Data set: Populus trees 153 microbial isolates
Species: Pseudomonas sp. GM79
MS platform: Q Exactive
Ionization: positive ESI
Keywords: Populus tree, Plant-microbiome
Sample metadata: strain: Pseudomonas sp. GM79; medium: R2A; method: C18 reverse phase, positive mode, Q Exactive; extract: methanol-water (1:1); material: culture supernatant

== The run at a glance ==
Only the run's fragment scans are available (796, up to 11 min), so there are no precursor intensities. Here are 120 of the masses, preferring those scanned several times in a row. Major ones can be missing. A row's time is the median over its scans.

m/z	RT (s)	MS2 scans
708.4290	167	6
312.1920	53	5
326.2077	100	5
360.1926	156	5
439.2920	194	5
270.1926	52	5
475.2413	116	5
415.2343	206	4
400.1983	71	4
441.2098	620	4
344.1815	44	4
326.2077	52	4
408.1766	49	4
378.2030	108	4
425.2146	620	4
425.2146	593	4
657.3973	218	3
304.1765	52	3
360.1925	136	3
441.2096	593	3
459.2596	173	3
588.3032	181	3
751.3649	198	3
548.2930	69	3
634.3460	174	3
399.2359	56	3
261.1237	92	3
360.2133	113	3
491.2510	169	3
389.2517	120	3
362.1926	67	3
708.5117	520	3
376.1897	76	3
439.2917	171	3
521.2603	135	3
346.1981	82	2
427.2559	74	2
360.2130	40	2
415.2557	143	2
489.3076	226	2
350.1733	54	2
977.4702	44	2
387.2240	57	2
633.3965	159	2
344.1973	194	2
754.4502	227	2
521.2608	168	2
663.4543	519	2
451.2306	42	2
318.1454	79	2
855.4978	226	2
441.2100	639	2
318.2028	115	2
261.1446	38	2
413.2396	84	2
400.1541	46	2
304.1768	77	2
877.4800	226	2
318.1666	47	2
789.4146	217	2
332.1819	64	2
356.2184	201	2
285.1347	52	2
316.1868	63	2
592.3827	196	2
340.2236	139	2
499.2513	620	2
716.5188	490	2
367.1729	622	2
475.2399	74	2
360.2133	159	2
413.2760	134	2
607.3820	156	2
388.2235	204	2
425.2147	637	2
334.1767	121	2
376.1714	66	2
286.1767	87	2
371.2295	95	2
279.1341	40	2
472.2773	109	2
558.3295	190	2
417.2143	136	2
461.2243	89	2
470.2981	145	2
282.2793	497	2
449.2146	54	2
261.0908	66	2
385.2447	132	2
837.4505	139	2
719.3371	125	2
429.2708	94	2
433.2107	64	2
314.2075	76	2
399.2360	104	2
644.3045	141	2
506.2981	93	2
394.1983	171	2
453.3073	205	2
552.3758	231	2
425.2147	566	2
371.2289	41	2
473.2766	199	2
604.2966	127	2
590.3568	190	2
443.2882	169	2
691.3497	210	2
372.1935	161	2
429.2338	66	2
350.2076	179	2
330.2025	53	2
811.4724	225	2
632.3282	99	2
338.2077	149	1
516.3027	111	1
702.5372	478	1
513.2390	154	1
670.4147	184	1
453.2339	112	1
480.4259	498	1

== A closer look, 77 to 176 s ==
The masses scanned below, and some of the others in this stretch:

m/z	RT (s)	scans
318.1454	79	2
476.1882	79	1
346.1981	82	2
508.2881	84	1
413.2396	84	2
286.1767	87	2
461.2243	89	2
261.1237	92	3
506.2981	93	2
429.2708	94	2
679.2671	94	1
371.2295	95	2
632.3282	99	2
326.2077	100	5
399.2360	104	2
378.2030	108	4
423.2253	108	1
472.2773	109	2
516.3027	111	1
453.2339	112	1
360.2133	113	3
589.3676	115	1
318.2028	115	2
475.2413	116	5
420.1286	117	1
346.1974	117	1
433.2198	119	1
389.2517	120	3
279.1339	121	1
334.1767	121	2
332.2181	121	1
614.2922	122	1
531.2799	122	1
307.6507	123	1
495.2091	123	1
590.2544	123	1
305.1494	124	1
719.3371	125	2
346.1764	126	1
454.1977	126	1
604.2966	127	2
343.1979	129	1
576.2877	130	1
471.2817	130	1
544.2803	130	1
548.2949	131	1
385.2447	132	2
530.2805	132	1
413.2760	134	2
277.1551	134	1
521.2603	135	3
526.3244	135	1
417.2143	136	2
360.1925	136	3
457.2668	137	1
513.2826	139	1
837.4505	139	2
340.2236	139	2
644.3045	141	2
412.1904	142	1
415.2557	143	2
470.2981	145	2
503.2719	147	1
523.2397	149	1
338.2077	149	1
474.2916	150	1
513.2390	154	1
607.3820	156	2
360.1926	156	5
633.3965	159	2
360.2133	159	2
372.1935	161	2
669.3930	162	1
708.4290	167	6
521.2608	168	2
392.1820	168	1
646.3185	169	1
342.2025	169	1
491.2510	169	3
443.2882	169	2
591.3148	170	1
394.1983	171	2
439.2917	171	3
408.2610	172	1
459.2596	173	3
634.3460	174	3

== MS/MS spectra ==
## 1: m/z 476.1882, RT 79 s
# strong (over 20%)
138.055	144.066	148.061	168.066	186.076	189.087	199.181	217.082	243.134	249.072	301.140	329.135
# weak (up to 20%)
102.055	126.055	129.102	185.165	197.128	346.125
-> [M+H]+ of C19H29N3O11; probably (anNAM)-Ae, CC(=O)NC1C2OCC(O2)C(O)C1OC(C)C(=O)NC(C)C(=O)NC(CCC(=O)O)C(=O)O or a near isomer. Class: Carboxylic acids and derivatives.
Annotated peaks: m/z 102.055 C4H8NO2+; m/z 126.055 C6H8NO2+; m/z 138.055 C7H8NO2+; m/z 144.066 C6H10NO3+; m/z 148.061 C5H10NO4+; m/z 168.066 C8H10NO3+; m/z 185.165 C10H21N2O+; m/z 186.076 C8H12NO4+; m/z 189.087 C7H13N2O4+; m/z 197.128 C10H17N2O2+; m/z 199.181 C11H23N2O+; m/z 217.082 C8H13N2O5+; m/z 243.134 C11H19N2O4+; m/z 249.072 C8H13N2O7+; m/z 301.140 C13H21N2O6+; m/z 329.135 C14H21N2O7+; m/z 346.125 C13H20N3O8+
Ranked candidates for C19H29N3O11 [M+H]+: (anNAM)-Ae, CC(=O)NC1C2OCC(O2)C(O)C1OC(C)C(=O)NC(C)C(=O)NC(CCC(=O)O)C(=O)O, p=0.11; other, p=0.89

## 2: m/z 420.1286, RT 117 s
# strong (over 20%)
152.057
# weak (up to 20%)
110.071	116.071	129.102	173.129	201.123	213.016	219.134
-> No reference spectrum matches. Ranked ion formulas (unconfirmed): C14H23N5O8P+ 0.10. Fragments with one fitting formula: 173.129 C8H17N2O2+.

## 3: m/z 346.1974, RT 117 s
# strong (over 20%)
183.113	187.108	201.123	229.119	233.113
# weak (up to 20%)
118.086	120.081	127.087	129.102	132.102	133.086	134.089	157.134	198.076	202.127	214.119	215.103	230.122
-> Likely formula C15H27N3O6 ([M+H]+, ion C15H28N3O6+).
Annotated peaks: m/z 118.086 C5H12NO2+; m/z 127.087 C6H11N2O+; m/z 132.102 C6H14NO2+; m/z 133.086 C6H13O3+; m/z 157.134 C8H17N2O+; m/z 183.113 C9H15N2O2+; m/z 187.108 C8H15N2O3+; m/z 198.076 C9H12NO4+; m/z 201.123 C9H17N2O3+; m/z 214.119 C9H16N3O3+; m/z 215.103 C9H15N2O4+; m/z 229.119 C10H17N2O4+; m/z 233.113 C9H17N2O5+

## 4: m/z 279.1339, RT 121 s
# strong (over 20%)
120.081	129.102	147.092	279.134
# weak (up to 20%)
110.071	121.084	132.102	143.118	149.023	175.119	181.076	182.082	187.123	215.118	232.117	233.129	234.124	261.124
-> Ion formula C14H19N2O4+; adduct and structure open. Class: Carboxylic acids and derivatives. Possibly formed in the source.
Annotated peaks: m/z 132.102 C6H14NO2+; m/z 143.118 C7H15N2O+; m/z 147.092 C9H11N2+; m/z 149.023 C8H5O3+; m/z 181.076 C12H9N2+; m/z 182.082 C9H12NO3+; m/z 187.123 C12H15N2+; m/z 215.118 C13H15N2O+; m/z 233.129 C13H17N2O2+; m/z 261.124 C14H17N2O3+; m/z 279.134 C14H19N2O4+ (precursor)

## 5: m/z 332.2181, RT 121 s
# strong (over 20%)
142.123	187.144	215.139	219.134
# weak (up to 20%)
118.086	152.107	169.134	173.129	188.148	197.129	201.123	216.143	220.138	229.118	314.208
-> Likely formula C15H29N3O5 ([M+H]+, ion C15H30N3O5+). Class: Polypeptides.
Annotated peaks: m/z 118.086 C5H12NO2+; m/z 142.123 C8H16NO+; m/z 152.107 C9H14NO+; m/z 169.134 C9H17N2O+; m/z 173.129 C8H17N2O2+; m/z 187.144 C9H19N2O2+; m/z 197.129 C10H17N2O2+; m/z 201.123 C9H17N2O3+; m/z 215.139 C10H19N2O3+; m/z 219.134 C9H19N2O4+; m/z 229.118 C10H17N2O4+; m/z 314.208 C15H28N3O4+
Ranked candidates for C15H29N3O5 [M+H]+: Leu-Thr-Val, CC(C)CC(N)C(=O)NC(C(=O)NC(C(=O)O)C(C)C)C(C)O, p=0.18; Ile-Thr-Val, CCC(C)C(N)C(=O)NC(C(=O)NC(C(=O)O)C(C)C)C(C)O, p=0.09; other, p=0.73

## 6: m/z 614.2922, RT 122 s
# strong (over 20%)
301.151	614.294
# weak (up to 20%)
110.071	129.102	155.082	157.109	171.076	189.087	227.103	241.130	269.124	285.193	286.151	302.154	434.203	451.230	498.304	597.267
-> Likely formula C29H39N7O8 ([M+H]+, ion C29H40N7O8+).
Annotated peaks: m/z 110.071 C5H8N3+; m/z 155.082 C7H11N2O2+; m/z 157.109 C6H13N4O+; m/z 171.076 C7H11N2O3+; m/z 189.087 C7H13N2O4+; m/z 241.130 C10H17N4O3+; m/z 269.124 C11H17N4O4+; m/z 285.193 C13H25N4O3+; m/z 286.151 C11H20N5O4+; m/z 301.151 C12H21N4O5+; m/z 434.203 C20H28N5O6+; m/z 451.230 C20H31N6O6+; m/z 597.267 C29H37N6O8+; m/z 614.294 C29H40N7O8+ (precursor)
Ranked candidates for C29H39N7O8 [M+H]+: N=C(N)NCCCC(N)C(=O)NC(CCC(=O)O)C(=O)NC(Cc1ccccc1)C(=O)NC(Cc1ccc(O)cc1)C(=O)O (in silico), p=0.16; other, p=0.84

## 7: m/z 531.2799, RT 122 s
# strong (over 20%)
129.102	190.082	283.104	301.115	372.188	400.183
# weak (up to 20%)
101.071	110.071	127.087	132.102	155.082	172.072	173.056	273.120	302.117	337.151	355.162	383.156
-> Likely formula C22H38N6O9 ([M+H]+, ion C22H39N6O9+).
Annotated peaks: m/z 101.071 C4H9N2O+; m/z 110.071 C5H8N3+; m/z 127.087 C6H11N2O+; m/z 132.102 C6H14NO2+; m/z 155.082 C7H11N2O2+; m/z 172.072 C6H10N3O3+; m/z 173.056 C6H9N2O4+; m/z 190.082 C6H12N3O4+; m/z 273.120 C10H17N4O5+; m/z 283.104 C11H15N4O5+; m/z 301.115 C11H17N4O6+; m/z 355.162 C15H23N4O6+; m/z 372.188 C15H26N5O6+; m/z 383.156 C16H23N4O7+; m/z 400.183 C16H26N5O7+

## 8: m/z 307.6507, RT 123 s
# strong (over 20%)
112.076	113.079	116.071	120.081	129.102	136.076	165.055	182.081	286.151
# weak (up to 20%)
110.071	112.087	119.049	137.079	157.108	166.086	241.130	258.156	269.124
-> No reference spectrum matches. No confident formula.

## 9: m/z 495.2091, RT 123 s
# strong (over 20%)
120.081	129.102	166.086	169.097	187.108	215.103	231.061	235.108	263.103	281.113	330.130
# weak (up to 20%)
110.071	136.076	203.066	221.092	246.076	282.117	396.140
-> Likely formula C22H30N4O9 ([M+H]+, ion C22H31N4O9+). Class: Polypeptides.
Annotated peaks: m/z 110.071 C5H8N3+; m/z 136.076 C8H10NO+; m/z 166.086 C9H12NO2+; m/z 169.097 C8H13N2O2+; m/z 187.108 C8H15N2O3+; m/z 203.066 C7H11N2O5+; m/z 215.103 C9H15N2O4+; m/z 221.092 C11H13N2O3+; m/z 231.061 C8H11N2O6+; m/z 235.108 C12H15N2O3+; m/z 246.076 C13H12NO4+; m/z 263.103 C13H15N2O4+; m/z 281.113 C13H17N2O5+; m/z 330.130 C13H20N3O7+; m/z 396.140 C17H22N3O8+
Ranked candidates for C22H30N4O9 [M+H]+: CC(C)C(N)C(=O)NC(CC(=O)O)C(=O)NC(CC(=O)O)C(=O)NC(Cc1ccccc1)C(=O)O (in silico), p=0.16; other, p=0.84

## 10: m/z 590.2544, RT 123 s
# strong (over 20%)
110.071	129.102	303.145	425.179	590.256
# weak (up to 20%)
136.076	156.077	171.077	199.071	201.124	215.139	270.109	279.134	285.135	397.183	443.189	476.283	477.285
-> Likely formula C26H35N7O9 ([M+H]+, ion C26H36N7O9+). Class: Polypeptides.
Annotated peaks: m/z 110.071 C5H8N3+; m/z 136.076 C8H10NO+; m/z 156.077 C6H10N3O2+; m/z 171.077 C7H11N2O3+; m/z 199.071 C8H11N2O4+; m/z 201.124 C9H17N2O3+; m/z 215.139 C10H19N2O3+; m/z 270.109 C11H16N3O5+; m/z 279.134 C14H19N2O4+; m/z 285.135 C15H17N4O2+; m/z 303.145 C15H19N4O3+; m/z 397.183 C16H25N6O6+; m/z 425.179 C17H25N6O7+; m/z 443.189 C17H27N6O8+; m/z 590.256 C26H36N7O9+ (precursor)
Ranked candidates for C26H35N7O9 [M+H]+: CC(NC(=O)C(CO)NC(=O)C(N)CCC(=O)O)C(=O)NC(Cc1cnc[nH]1)C(=O)NC(Cc1ccccc1)C(=O)O (in silico), p=0.21; other, p=0.79

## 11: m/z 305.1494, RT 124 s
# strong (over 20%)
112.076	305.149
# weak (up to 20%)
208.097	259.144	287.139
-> Likely formula C16H20N2O4 ([M+H]+, ion C16H21N2O4+). Class: Carboxylic acids and derivatives.
Annotated peaks: m/z 112.076 C6H10NO+; m/z 208.097 C11H14NO3+; m/z 259.144 C15H19N2O2+; m/z 305.149 C16H21N2O4+ (precursor)
Ranked candidates for C16H20N2O4 [M+H]+: CC(=O)N1CCCC1C(=O)NC(Cc1ccccc1)C(=O)O, p=0.23; CC(=O)NC(Cc1ccccc1)C(=O)N1CCCC1C(=O)O, p=0.04; other, p=0.73

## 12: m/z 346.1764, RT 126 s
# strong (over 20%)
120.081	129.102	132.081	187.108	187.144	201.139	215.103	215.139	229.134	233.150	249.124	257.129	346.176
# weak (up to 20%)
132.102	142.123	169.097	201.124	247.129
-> Ion formula C18H24N3O4+; adduct and structure open. This ion alone may not settle the call.
Annotated peaks: m/z 132.081 C9H10N+; m/z 132.102 C6H14NO2+; m/z 142.123 C8H16NO+; m/z 169.097 C8H13N2O2+; m/z 187.108 C8H15N2O3+; m/z 187.144 C9H19N2O2+; m/z 201.124 C9H17N2O3+; m/z 201.139 C13H17N2+; m/z 215.103 C9H15N2O4+; m/z 215.139 C10H19N2O3+; m/z 229.134 C14H17N2O+; m/z 249.124 C13H17N2O3+; m/z 257.129 C15H17N2O2+; m/z 346.176 C18H24N3O4+ (precursor)

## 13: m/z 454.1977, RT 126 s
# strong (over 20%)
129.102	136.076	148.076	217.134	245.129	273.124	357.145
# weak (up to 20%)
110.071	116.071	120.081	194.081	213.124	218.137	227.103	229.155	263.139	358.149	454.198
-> Likely formula C24H27N3O6 ([M+H]+, ion C24H28N3O6+). Class: Carboxylic acids and derivatives.
Annotated peaks: m/z 110.071 C5H8N3+; m/z 116.071 C5H10NO2+; m/z 136.076 C8H10NO+; m/z 148.076 C9H10NO+; m/z 194.081 C10H12NO3+; m/z 213.124 C10H17N2O3+; m/z 217.134 C13H17N2O+; m/z 227.103 C10H15N2O4+; m/z 229.155 C11H21N2O3+; m/z 245.129 C14H17N2O2+; m/z 263.139 C14H19N2O3+; m/z 273.124 C15H17N2O3+; m/z 357.145 C19H21N2O5+; m/z 454.198 C24H28N3O6+ (precursor)

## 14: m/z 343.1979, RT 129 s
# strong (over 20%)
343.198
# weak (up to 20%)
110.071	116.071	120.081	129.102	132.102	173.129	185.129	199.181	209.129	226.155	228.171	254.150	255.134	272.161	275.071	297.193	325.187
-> Ion formula probably C15H27N4O5+.
Annotated peaks: m/z 110.071 C5H8N3+; m/z 116.071 C5H10NO2+; m/z 132.102 C6H14NO2+; m/z 173.129 C8H17N2O2+; m/z 185.129 C9H17N2O2+; m/z 199.181 C11H23N2O+; m/z 209.129 C11H17N2O2+; m/z 226.155 C11H20N3O2+; m/z 228.171 C11H22N3O2+; m/z 254.150 C12H20N3O3+; m/z 255.134 C12H19N2O4+; m/z 272.161 C12H22N3O4+; m/z 297.193 C14H25N4O3+; m/z 325.187 C15H25N4O4+; m/z 343.198 C15H27N4O5+ (precursor)

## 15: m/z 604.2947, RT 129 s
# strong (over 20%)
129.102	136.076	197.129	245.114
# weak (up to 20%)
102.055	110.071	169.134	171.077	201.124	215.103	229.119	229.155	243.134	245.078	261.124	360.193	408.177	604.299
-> Likely formula C29H41N5O9 ([M+H]+, ion C29H42N5O9+). Class: Polypeptides.
Annotated peaks: m/z 102.055 C4H8NO2+; m/z 110.071 C5H8N3+; m/z 136.076 C8H10NO+; m/z 169.134 C9H17N2O+; m/z 171.077 C7H11N2O3+; m/z 197.129 C10H17N2O2+; m/z 201.124 C9H17N2O3+; m/z 215.103 C9H15N2O4+; m/z 229.119 C10H17N2O4+; m/z 229.155 C11H21N2O3+; m/z 243.134 C11H19N2O4+; m/z 245.078 C9H13N2O6+; m/z 245.114 C10H17N2O5+; m/z 261.124 C14H17N2O3+; m/z 360.193 C19H26N3O4+; m/z 408.177 C19H26N3O7+; m/z 604.299 C29H42N5O9+ (precursor)
Ranked candidates for C29H41N5O9 [M+H]+: CC(C)C(N)C(=O)N1CCCC1C(=O)NC(Cc1ccc(O)cc1)C(=O)N1CCCC1C(=O)NC(CCC(=O)O)C(=O)O (in silico), p=0.22; other, p=0.78

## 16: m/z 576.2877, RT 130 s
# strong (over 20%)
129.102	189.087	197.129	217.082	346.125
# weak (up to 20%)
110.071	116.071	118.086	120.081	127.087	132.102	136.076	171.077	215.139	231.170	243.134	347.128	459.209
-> Likely formula C24H41N5O11 ([M+H]+, ion C24H42N5O11+). Class: Carboxylic acids and derivatives.
Annotated peaks: m/z 110.071 C5H8N3+; m/z 116.071 C5H10NO2+; m/z 118.086 C5H12NO2+; m/z 127.087 C6H11N2O+; m/z 132.102 C6H14NO2+; m/z 136.076 C8H10NO+; m/z 171.077 C7H11N2O3+; m/z 189.087 C7H13N2O4+; m/z 197.129 C10H17N2O2+; m/z 215.139 C10H19N2O3+; m/z 217.082 C8H13N2O5+; m/z 231.170 C11H23N2O3+; m/z 243.134 C11H19N2O4+; m/z 346.125 C13H20N3O8+; m/z 459.209 C19H31N4O9+

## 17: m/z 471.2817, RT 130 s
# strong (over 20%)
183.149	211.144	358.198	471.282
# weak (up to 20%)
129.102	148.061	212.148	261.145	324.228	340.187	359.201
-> Likely formula C22H38N4O7 ([M+H]+, ion C22H39N4O7+). Class: Polypeptides.
Annotated peaks: m/z 148.061 C5H10NO4+; m/z 183.149 C10H19N2O+; m/z 211.144 C11H19N2O2+; m/z 261.145 C11H21N2O5+; m/z 324.228 C17H30N3O3+; m/z 358.198 C16H28N3O6+; m/z 471.282 C22H39N4O7+ (precursor)

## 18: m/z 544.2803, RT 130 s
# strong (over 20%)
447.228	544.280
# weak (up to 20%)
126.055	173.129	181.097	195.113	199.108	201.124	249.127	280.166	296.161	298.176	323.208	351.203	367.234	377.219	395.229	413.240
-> Likely formula C24H41N5O7S ([M+H]+, ion C24H42N5O7S+). Class: Polypeptides.
Annotated peaks: m/z 126.055 C6H8NO2+; m/z 173.129 C8H17N2O2+; m/z 181.097 C9H13N2O2+; m/z 195.113 C10H15N2O2+; m/z 199.108 C9H15N2O3+; m/z 201.124 C9H17N2O3+; m/z 280.166 C14H22N3O3+; m/z 296.161 C14H22N3O4+; m/z 298.176 C14H24N3O4+; m/z 323.208 C16H27N4O3+; m/z 351.203 C17H27N4O4+; m/z 367.234 C18H31N4O4+; m/z 377.219 C19H29N4O4+; m/z 395.229 C19H31N4O5+; m/z 413.240 C19H33N4O6+; m/z 447.228 C19H35N4O6S+; m/z 544.280 C24H42N5O7S+ (precursor)
Ranked candidates for C24H41N5O7S [M+H]+: CSCCC(NC(=O)C(NC(=O)C(NC(=O)C1CCCN1C(=O)C1CCCN1)C(C)O)C(C)C)C(=O)O (in silico), p=0.17; other, p=0.83

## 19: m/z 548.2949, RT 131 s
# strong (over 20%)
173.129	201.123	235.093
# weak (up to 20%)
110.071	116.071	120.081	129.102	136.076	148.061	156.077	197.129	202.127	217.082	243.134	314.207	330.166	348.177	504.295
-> Likely formula C23H41N5O10 ([M+H]+, ion C23H42N5O10+).
Annotated peaks: m/z 110.071 C5H8N3+; m/z 116.071 C5H10NO2+; m/z 136.076 C8H10NO+; m/z 148.061 C5H10NO4+; m/z 156.077 C6H10N3O2+; m/z 173.129 C8H17N2O2+; m/z 197.129 C10H17N2O2+; m/z 201.123 C9H17N2O3+; m/z 217.082 C8H13N2O5+; m/z 235.093 C8H15N2O6+; m/z 243.134 C11H19N2O4+; m/z 314.207 C15H28N3O4+; m/z 330.166 C14H24N3O6+; m/z 348.177 C14H26N3O7+

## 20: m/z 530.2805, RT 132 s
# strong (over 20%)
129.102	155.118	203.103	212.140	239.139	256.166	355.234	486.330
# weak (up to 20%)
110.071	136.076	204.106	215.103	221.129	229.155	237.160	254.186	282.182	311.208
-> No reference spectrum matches. No confident formula. Fragments with one fitting formula: 155.118 C8H15N2O+, 136.076 C8H10NO+, 110.071 C5H8N3+.

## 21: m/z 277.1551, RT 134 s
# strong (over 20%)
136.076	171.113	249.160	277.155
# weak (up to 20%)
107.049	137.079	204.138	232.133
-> Ion formula C15H21N2O3+; adduct and structure open. Class: Carboxylic acids and derivatives.
Annotated peaks: m/z 107.049 C7H7O+; m/z 136.076 C8H10NO+; m/z 171.113 C8H15N2O2+; m/z 204.138 C13H18NO+; m/z 232.133 C14H18NO2+; m/z 249.160 C14H21N2O2+; m/z 277.155 C15H21N2O3+ (precursor)

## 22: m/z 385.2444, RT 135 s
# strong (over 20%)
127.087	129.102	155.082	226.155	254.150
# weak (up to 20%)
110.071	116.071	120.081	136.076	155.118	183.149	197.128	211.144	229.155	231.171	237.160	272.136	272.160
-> Ion formula C18H33N4O5+; adduct and structure open. Class: Polypeptides. Possibly formed in the source.
Annotated peaks: m/z 110.071 C5H8N3+; m/z 116.071 C5H10NO2+; m/z 127.087 C6H11N2O+; m/z 136.076 C8H10NO+; m/z 155.082 C7H11N2O2+; m/z 155.118 C8H15N2O+; m/z 183.149 C10H19N2O+; m/z 197.128 C10H17N2O2+; m/z 211.144 C11H19N2O2+; m/z 226.155 C11H20N3O2+; m/z 229.155 C11H21N2O3+; m/z 231.171 C11H23N2O3+; m/z 237.160 C13H21N2O2+; m/z 254.150 C12H20N3O3+

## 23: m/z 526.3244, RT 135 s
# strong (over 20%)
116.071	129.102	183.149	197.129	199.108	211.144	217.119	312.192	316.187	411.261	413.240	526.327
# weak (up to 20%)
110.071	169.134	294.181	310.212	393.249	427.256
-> Likely formula C25H43N5O7 ([M+H]+, ion C25H44N5O7+). Class: Polypeptides.
Annotated peaks: m/z 110.071 C5H8N3+; m/z 116.071 C5H10NO2+; m/z 169.134 C9H17N2O+; m/z 183.149 C10H19N2O+; m/z 197.129 C10H17N2O2+; m/z 199.108 C9H15N2O3+; m/z 211.144 C11H19N2O2+; m/z 217.119 C9H17N2O4+; m/z 294.181 C15H24N3O3+; m/z 310.212 C16H28N3O3+; m/z 312.192 C15H26N3O4+; m/z 316.187 C14H26N3O5+; m/z 393.249 C20H33N4O4+; m/z 411.261 C20H35N4O5+; m/z 413.240 C19H33N4O6+; m/z 427.256 C20H35N4O6+; m/z 526.327 C25H44N5O7+ (precursor)

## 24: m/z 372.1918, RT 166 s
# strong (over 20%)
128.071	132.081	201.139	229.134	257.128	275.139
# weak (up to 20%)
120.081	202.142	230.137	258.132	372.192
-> Likely formula C20H25N3O4 ([M+H]+, ion C20H26N3O4+). Class: Carboxylic acids and derivatives.
Annotated peaks: m/z 128.071 C6H10NO2+; m/z 132.081 C9H10N+; m/z 201.139 C13H17N2+; m/z 229.134 C14H17N2O+; m/z 257.128 C15H17N2O2+; m/z 275.139 C15H19N2O3+; m/z 372.192 C20H26N3O4+ (precursor)

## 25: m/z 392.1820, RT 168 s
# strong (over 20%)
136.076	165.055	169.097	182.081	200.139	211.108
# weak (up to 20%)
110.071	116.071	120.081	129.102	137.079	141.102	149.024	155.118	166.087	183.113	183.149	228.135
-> Likely formula C19H25N3O6 ([M+H]+, ion C19H26N3O6+).
Annotated peaks: m/z 110.071 C5H8N3+; m/z 116.071 C5H10NO2+; m/z 136.076 C8H10NO+; m/z 141.102 C7H13N2O+; m/z 149.024 C8H5O3+; m/z 155.118 C8H15N2O+; m/z 165.055 C9H9O3+; m/z 166.087 C9H12NO2+; m/z 169.097 C8H13N2O2+; m/z 182.081 C9H12NO3+; m/z 183.113 C9H15N2O2+; m/z 183.149 C10H19N2O+; m/z 200.139 C9H18N3O2+; m/z 211.108 C10H15N2O3+; m/z 228.135 C10H18N3O3+

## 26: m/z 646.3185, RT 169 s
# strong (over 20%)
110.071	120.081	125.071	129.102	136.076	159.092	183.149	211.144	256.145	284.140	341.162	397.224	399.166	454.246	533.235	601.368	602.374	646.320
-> Likely formula C30H43N7O9 ([M+H]+, ion C30H44N7O9+). Class: Polypeptides.
Annotated peaks: m/z 110.071 C5H8N3+; m/z 125.071 C6H9N2O+; m/z 136.076 C8H10NO+; m/z 159.092 C10H11N2+; m/z 183.149 C10H19N2O+; m/z 211.144 C11H19N2O2+; m/z 256.145 C15H18N3O+; m/z 284.140 C16H18N3O2+; m/z 341.162 C18H21N4O3+; m/z 397.224 C22H29N4O3+; m/z 454.246 C24H32N5O4+; m/z 533.235 C24H33N6O8+; m/z 646.320 C30H44N7O9+ (precursor)

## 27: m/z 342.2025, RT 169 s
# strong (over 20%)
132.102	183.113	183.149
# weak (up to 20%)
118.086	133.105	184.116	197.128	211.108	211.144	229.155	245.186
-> Likely formula C16H27N3O5 ([M+H]+, ion C16H28N3O5+).
Annotated peaks: m/z 118.086 C5H12NO2+; m/z 132.102 C6H14NO2+; m/z 183.113 C9H15N2O2+; m/z 183.149 C10H19N2O+; m/z 197.128 C10H17N2O2+; m/z 211.108 C10H15N2O3+; m/z 211.144 C11H19N2O2+; m/z 229.155 C11H21N2O3+

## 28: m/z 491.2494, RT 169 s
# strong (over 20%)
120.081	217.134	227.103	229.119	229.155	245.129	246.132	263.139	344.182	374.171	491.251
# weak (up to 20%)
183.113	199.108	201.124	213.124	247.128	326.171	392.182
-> Likely formula C24H34N4O7 ([M+H]+, ion C24H35N4O7+). Class: Polypeptides.
Annotated peaks: m/z 183.113 C9H15N2O2+; m/z 199.108 C9H15N2O3+; m/z 201.124 C9H17N2O3+; m/z 213.124 C10H17N2O3+; m/z 217.134 C13H17N2O+; m/z 227.103 C10H15N2O4+; m/z 229.119 C10H17N2O4+; m/z 229.155 C11H21N2O3+; m/z 245.129 C14H17N2O2+; m/z 247.128 C10H19N2O5+; m/z 263.139 C14H19N2O3+; m/z 326.171 C15H24N3O5+; m/z 344.182 C15H26N3O6+; m/z 374.171 C19H24N3O5+; m/z 392.182 C19H26N3O6+; m/z 491.251 C24H35N4O7+ (precursor)
Ranked candidates for C24H34N4O7 [M+H]+: CC(C)C(NC(=O)C(CCC(=O)O)NC(=O)C1CCCN1C(=O)C(N)Cc1ccccc1)C(=O)O (in silico), p=0.23; other, p=0.77

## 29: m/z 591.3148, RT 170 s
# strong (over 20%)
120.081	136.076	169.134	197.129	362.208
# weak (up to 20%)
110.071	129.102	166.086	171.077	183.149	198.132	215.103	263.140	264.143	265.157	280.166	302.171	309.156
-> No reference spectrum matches. Ranked ion formulas (unconfirmed): C28H43N6O8+ 0.12. Fragments with one fitting formula: 171.077 C7H11N2O3+, 169.134 C9H17N2O+, 136.076 C8H10NO+, 110.071 C5H8N3+. Commonly read as 136.076 (tyrosine immonium), 110.071 (histidine immonium), though other structures fit.

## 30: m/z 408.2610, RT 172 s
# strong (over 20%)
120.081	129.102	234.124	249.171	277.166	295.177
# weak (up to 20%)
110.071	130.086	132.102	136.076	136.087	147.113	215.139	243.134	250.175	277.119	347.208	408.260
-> Ion formula probably C20H34N5O4+.
Annotated peaks: m/z 110.071 C5H8N3+; m/z 130.086 C6H12NO2+; m/z 132.102 C6H14NO2+; m/z 136.076 C8H10NO+; m/z 136.087 C7H10N3+; m/z 147.113 C6H15N2O2+; m/z 215.139 C10H19N2O3+; m/z 234.124 C12H16N3O2+; m/z 243.134 C11H19N2O4+; m/z 249.171 C13H21N4O+; m/z 277.119 C14H17N2O4+; m/z 277.166 C14H21N4O2+; m/z 295.177 C14H23N4O3+; m/z 347.208 C18H27N4O3+; m/z 408.260 C20H34N5O4+ (precursor)

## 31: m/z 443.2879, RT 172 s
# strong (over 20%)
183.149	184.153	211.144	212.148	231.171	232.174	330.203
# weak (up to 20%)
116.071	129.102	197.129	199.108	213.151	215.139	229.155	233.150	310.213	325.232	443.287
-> Likely formula C21H38N4O6 ([M+H]+, ion C21H39N4O6+). Class: Polypeptides.
Annotated peaks: m/z 116.071 C5H10NO2+; m/z 183.149 C10H19N2O+; m/z 197.129 C10H17N2O2+; m/z 199.108 C9H15N2O3+; m/z 211.144 C11H19N2O2+; m/z 215.139 C10H19N2O3+; m/z 229.155 C11H21N2O3+; m/z 231.171 C11H23N2O3+; m/z 233.150 C10H21N2O4+; m/z 310.213 C16H28N3O3+; m/z 330.203 C15H28N3O5+; m/z 443.287 C21H39N4O6+ (precursor)

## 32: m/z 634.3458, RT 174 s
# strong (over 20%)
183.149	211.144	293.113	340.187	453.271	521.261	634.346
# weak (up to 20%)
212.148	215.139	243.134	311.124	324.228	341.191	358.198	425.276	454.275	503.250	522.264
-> Likely formula C31H47N5O9 ([M+H]+, ion C31H48N5O9+). Class: Polypeptides.
Annotated peaks: m/z 183.149 C10H19N2O+; m/z 211.144 C11H19N2O2+; m/z 215.139 C10H19N2O3+; m/z 243.134 C11H19N2O4+; m/z 293.113 C14H17N2O5+; m/z 311.124 C14H19N2O6+; m/z 324.228 C17H30N3O3+; m/z 340.187 C16H26N3O5+; m/z 358.198 C16H28N3O6+; m/z 453.271 C22H37N4O6+; m/z 503.250 C25H35N4O7+; m/z 521.261 C25H37N4O8+; m/z 634.346 C31H48N5O9+ (precursor)

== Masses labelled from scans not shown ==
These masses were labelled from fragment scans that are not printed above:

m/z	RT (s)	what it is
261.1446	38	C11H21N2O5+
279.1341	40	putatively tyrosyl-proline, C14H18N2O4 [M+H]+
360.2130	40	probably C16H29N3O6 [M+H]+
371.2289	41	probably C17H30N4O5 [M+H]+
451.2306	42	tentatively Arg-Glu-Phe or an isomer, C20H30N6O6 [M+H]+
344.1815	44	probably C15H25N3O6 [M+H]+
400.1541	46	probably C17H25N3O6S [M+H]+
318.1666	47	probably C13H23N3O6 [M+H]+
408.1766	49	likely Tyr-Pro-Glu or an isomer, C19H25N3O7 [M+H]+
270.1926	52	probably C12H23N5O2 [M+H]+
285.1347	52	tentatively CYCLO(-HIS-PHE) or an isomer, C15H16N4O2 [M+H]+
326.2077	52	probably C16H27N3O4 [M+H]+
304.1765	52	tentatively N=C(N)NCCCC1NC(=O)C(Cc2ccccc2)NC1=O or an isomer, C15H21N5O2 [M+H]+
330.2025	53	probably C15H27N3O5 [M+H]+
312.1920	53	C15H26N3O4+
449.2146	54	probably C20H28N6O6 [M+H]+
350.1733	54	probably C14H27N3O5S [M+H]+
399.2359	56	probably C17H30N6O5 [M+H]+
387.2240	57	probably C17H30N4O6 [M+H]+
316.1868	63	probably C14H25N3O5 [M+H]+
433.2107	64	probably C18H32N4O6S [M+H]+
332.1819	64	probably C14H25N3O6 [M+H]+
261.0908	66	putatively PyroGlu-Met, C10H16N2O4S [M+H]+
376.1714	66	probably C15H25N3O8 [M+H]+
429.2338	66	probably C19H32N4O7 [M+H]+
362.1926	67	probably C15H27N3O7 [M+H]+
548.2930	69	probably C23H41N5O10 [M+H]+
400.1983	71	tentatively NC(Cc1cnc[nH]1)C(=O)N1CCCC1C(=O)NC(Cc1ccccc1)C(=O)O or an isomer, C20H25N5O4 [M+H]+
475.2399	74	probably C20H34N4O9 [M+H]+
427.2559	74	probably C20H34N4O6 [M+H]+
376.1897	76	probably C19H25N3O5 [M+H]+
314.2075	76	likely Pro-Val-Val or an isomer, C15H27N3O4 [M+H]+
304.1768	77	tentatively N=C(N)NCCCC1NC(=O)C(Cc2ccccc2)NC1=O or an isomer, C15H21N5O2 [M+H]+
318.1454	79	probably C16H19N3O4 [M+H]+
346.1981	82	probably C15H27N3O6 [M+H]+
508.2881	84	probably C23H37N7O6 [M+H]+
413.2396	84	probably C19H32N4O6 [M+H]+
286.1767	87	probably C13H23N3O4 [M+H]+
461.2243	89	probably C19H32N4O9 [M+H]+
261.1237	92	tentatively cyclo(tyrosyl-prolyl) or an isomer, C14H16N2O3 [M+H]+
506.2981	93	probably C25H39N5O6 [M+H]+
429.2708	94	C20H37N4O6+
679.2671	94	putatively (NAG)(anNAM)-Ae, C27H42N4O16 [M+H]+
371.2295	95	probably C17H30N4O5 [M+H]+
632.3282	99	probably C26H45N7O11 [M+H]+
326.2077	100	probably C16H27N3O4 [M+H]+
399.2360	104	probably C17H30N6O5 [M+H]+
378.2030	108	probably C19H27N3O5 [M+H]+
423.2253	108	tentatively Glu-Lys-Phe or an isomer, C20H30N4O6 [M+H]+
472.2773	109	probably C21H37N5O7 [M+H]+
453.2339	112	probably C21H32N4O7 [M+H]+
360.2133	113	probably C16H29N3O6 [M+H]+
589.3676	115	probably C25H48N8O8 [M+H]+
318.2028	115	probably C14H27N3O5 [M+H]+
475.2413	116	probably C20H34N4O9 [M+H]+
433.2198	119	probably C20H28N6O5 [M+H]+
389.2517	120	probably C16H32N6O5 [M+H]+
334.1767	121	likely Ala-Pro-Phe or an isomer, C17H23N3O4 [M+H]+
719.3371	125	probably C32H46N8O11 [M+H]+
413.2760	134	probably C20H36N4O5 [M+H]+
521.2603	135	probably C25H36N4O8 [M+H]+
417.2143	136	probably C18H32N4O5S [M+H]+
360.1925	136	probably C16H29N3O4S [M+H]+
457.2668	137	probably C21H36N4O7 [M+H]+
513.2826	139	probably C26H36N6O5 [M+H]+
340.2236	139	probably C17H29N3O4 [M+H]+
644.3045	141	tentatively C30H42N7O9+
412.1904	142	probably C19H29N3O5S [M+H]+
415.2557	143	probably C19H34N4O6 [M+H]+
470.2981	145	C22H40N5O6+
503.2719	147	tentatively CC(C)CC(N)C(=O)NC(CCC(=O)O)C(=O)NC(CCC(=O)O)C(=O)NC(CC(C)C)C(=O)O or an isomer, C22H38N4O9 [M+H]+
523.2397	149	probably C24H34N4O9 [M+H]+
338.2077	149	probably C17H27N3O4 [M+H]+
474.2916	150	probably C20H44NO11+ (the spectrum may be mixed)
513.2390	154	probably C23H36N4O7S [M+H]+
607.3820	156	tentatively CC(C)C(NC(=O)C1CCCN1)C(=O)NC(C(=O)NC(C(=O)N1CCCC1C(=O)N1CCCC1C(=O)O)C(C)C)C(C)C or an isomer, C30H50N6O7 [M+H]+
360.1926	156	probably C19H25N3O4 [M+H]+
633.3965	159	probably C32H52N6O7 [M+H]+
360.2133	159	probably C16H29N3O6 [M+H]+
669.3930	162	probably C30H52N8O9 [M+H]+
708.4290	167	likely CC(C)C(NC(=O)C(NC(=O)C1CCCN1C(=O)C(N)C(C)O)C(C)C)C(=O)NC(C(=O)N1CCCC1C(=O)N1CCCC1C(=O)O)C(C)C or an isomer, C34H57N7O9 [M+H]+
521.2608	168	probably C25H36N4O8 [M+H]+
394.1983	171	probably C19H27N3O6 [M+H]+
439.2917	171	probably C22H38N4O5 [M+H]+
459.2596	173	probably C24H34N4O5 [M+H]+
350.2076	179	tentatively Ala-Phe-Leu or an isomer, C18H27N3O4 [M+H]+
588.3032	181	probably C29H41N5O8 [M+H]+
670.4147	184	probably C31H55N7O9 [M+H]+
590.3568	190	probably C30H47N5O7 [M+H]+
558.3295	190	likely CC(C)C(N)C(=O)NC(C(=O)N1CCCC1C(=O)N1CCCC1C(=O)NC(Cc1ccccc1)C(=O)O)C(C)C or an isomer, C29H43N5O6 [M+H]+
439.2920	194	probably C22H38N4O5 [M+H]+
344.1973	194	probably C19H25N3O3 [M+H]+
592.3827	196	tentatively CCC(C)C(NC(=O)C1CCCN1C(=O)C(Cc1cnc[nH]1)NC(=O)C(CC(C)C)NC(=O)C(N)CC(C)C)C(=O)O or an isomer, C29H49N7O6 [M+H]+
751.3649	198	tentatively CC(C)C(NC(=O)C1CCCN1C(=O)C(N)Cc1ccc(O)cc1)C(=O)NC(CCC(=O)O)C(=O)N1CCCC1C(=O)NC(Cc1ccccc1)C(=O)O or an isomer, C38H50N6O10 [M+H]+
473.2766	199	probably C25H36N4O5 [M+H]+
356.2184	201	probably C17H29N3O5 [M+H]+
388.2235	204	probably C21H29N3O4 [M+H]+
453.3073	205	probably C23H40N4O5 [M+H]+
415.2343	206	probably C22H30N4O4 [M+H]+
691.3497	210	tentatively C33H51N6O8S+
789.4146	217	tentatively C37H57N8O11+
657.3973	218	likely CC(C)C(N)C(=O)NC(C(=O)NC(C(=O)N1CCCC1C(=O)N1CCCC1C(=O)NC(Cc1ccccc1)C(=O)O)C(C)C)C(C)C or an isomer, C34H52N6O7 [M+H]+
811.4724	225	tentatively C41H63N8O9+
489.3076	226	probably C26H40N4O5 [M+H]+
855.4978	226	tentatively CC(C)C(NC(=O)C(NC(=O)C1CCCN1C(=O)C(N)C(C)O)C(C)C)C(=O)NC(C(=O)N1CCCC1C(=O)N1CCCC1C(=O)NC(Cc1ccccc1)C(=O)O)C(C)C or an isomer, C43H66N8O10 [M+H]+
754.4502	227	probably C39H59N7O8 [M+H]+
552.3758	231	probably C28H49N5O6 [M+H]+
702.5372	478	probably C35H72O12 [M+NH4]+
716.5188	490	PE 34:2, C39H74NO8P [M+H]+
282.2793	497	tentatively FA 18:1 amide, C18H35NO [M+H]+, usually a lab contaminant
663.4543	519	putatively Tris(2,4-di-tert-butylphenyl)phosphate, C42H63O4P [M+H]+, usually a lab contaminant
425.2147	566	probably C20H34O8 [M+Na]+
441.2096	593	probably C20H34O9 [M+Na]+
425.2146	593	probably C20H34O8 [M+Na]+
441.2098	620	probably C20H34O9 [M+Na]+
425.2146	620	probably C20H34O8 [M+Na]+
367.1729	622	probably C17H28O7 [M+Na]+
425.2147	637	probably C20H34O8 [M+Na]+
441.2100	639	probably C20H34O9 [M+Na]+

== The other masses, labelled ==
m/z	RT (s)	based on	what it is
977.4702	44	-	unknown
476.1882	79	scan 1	likely (anNAM)-Ae or an isomer, C19H29N3O11 [M+H]+
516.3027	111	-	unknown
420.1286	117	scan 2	unknown
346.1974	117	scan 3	probably C15H27N3O6 [M+H]+
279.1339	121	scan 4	C14H19N2O4+
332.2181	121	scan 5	probably C15H29N3O5 [M+H]+
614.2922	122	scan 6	probably C29H39N7O8 [M+H]+
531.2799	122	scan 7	probably C22H38N6O9 [M+H]+
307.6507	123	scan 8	unknown
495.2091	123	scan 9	probably C22H30N4O9 [M+H]+
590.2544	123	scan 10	probably C26H35N7O9 [M+H]+
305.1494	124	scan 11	probably C16H20N2O4 [M+H]+
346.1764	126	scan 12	probably C18H24N3O4+
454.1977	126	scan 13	probably C24H27N3O6 [M+H]+
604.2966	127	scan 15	probably C29H41N5O9 [M+H]+
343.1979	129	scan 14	tentatively C15H27N4O5+
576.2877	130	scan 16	probably C24H41N5O11 [M+H]+
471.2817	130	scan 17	probably C22H38N4O7 [M+H]+
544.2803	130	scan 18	probably C24H41N5O7S [M+H]+
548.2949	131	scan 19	probably C23H41N5O10 [M+H]+
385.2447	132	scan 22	C18H33N4O5+
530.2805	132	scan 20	unknown
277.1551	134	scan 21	C15H21N2O3+
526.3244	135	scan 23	probably C25H43N5O7 [M+H]+
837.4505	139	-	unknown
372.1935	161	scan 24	probably C20H25N3O4 [M+H]+
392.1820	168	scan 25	probably C19H25N3O6 [M+H]+
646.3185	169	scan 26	probably C30H43N7O9 [M+H]+
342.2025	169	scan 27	probably C16H27N3O5 [M+H]+
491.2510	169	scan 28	probably C24H34N4O7 [M+H]+
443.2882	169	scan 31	probably C21H38N4O6 [M+H]+
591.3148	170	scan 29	unknown
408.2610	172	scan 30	tentatively C20H34N5O4+
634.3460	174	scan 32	probably C31H47N5O9 [M+H]+
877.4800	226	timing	probably [M+Na]+ of the molecule that gives 855.4978 (C43H66N8O10)
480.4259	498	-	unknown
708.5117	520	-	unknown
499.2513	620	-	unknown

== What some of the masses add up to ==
- At 226 s, 2 masses probably come from one molecule, tentatively CC(C)C(NC(=O)C(NC(=O)C1CCCN1C(=O)C(N)C(C)O)C(C)C)C(=O)NC(C(=O)N1CCCC1C(=O)N1CCCC1C(=O)NC(Cc1ccccc1)C(=O)O)C(C)C or an isomer (C43H66N8O10): 855.4978 [M+H]+ and 877.4800 [M+Na]+.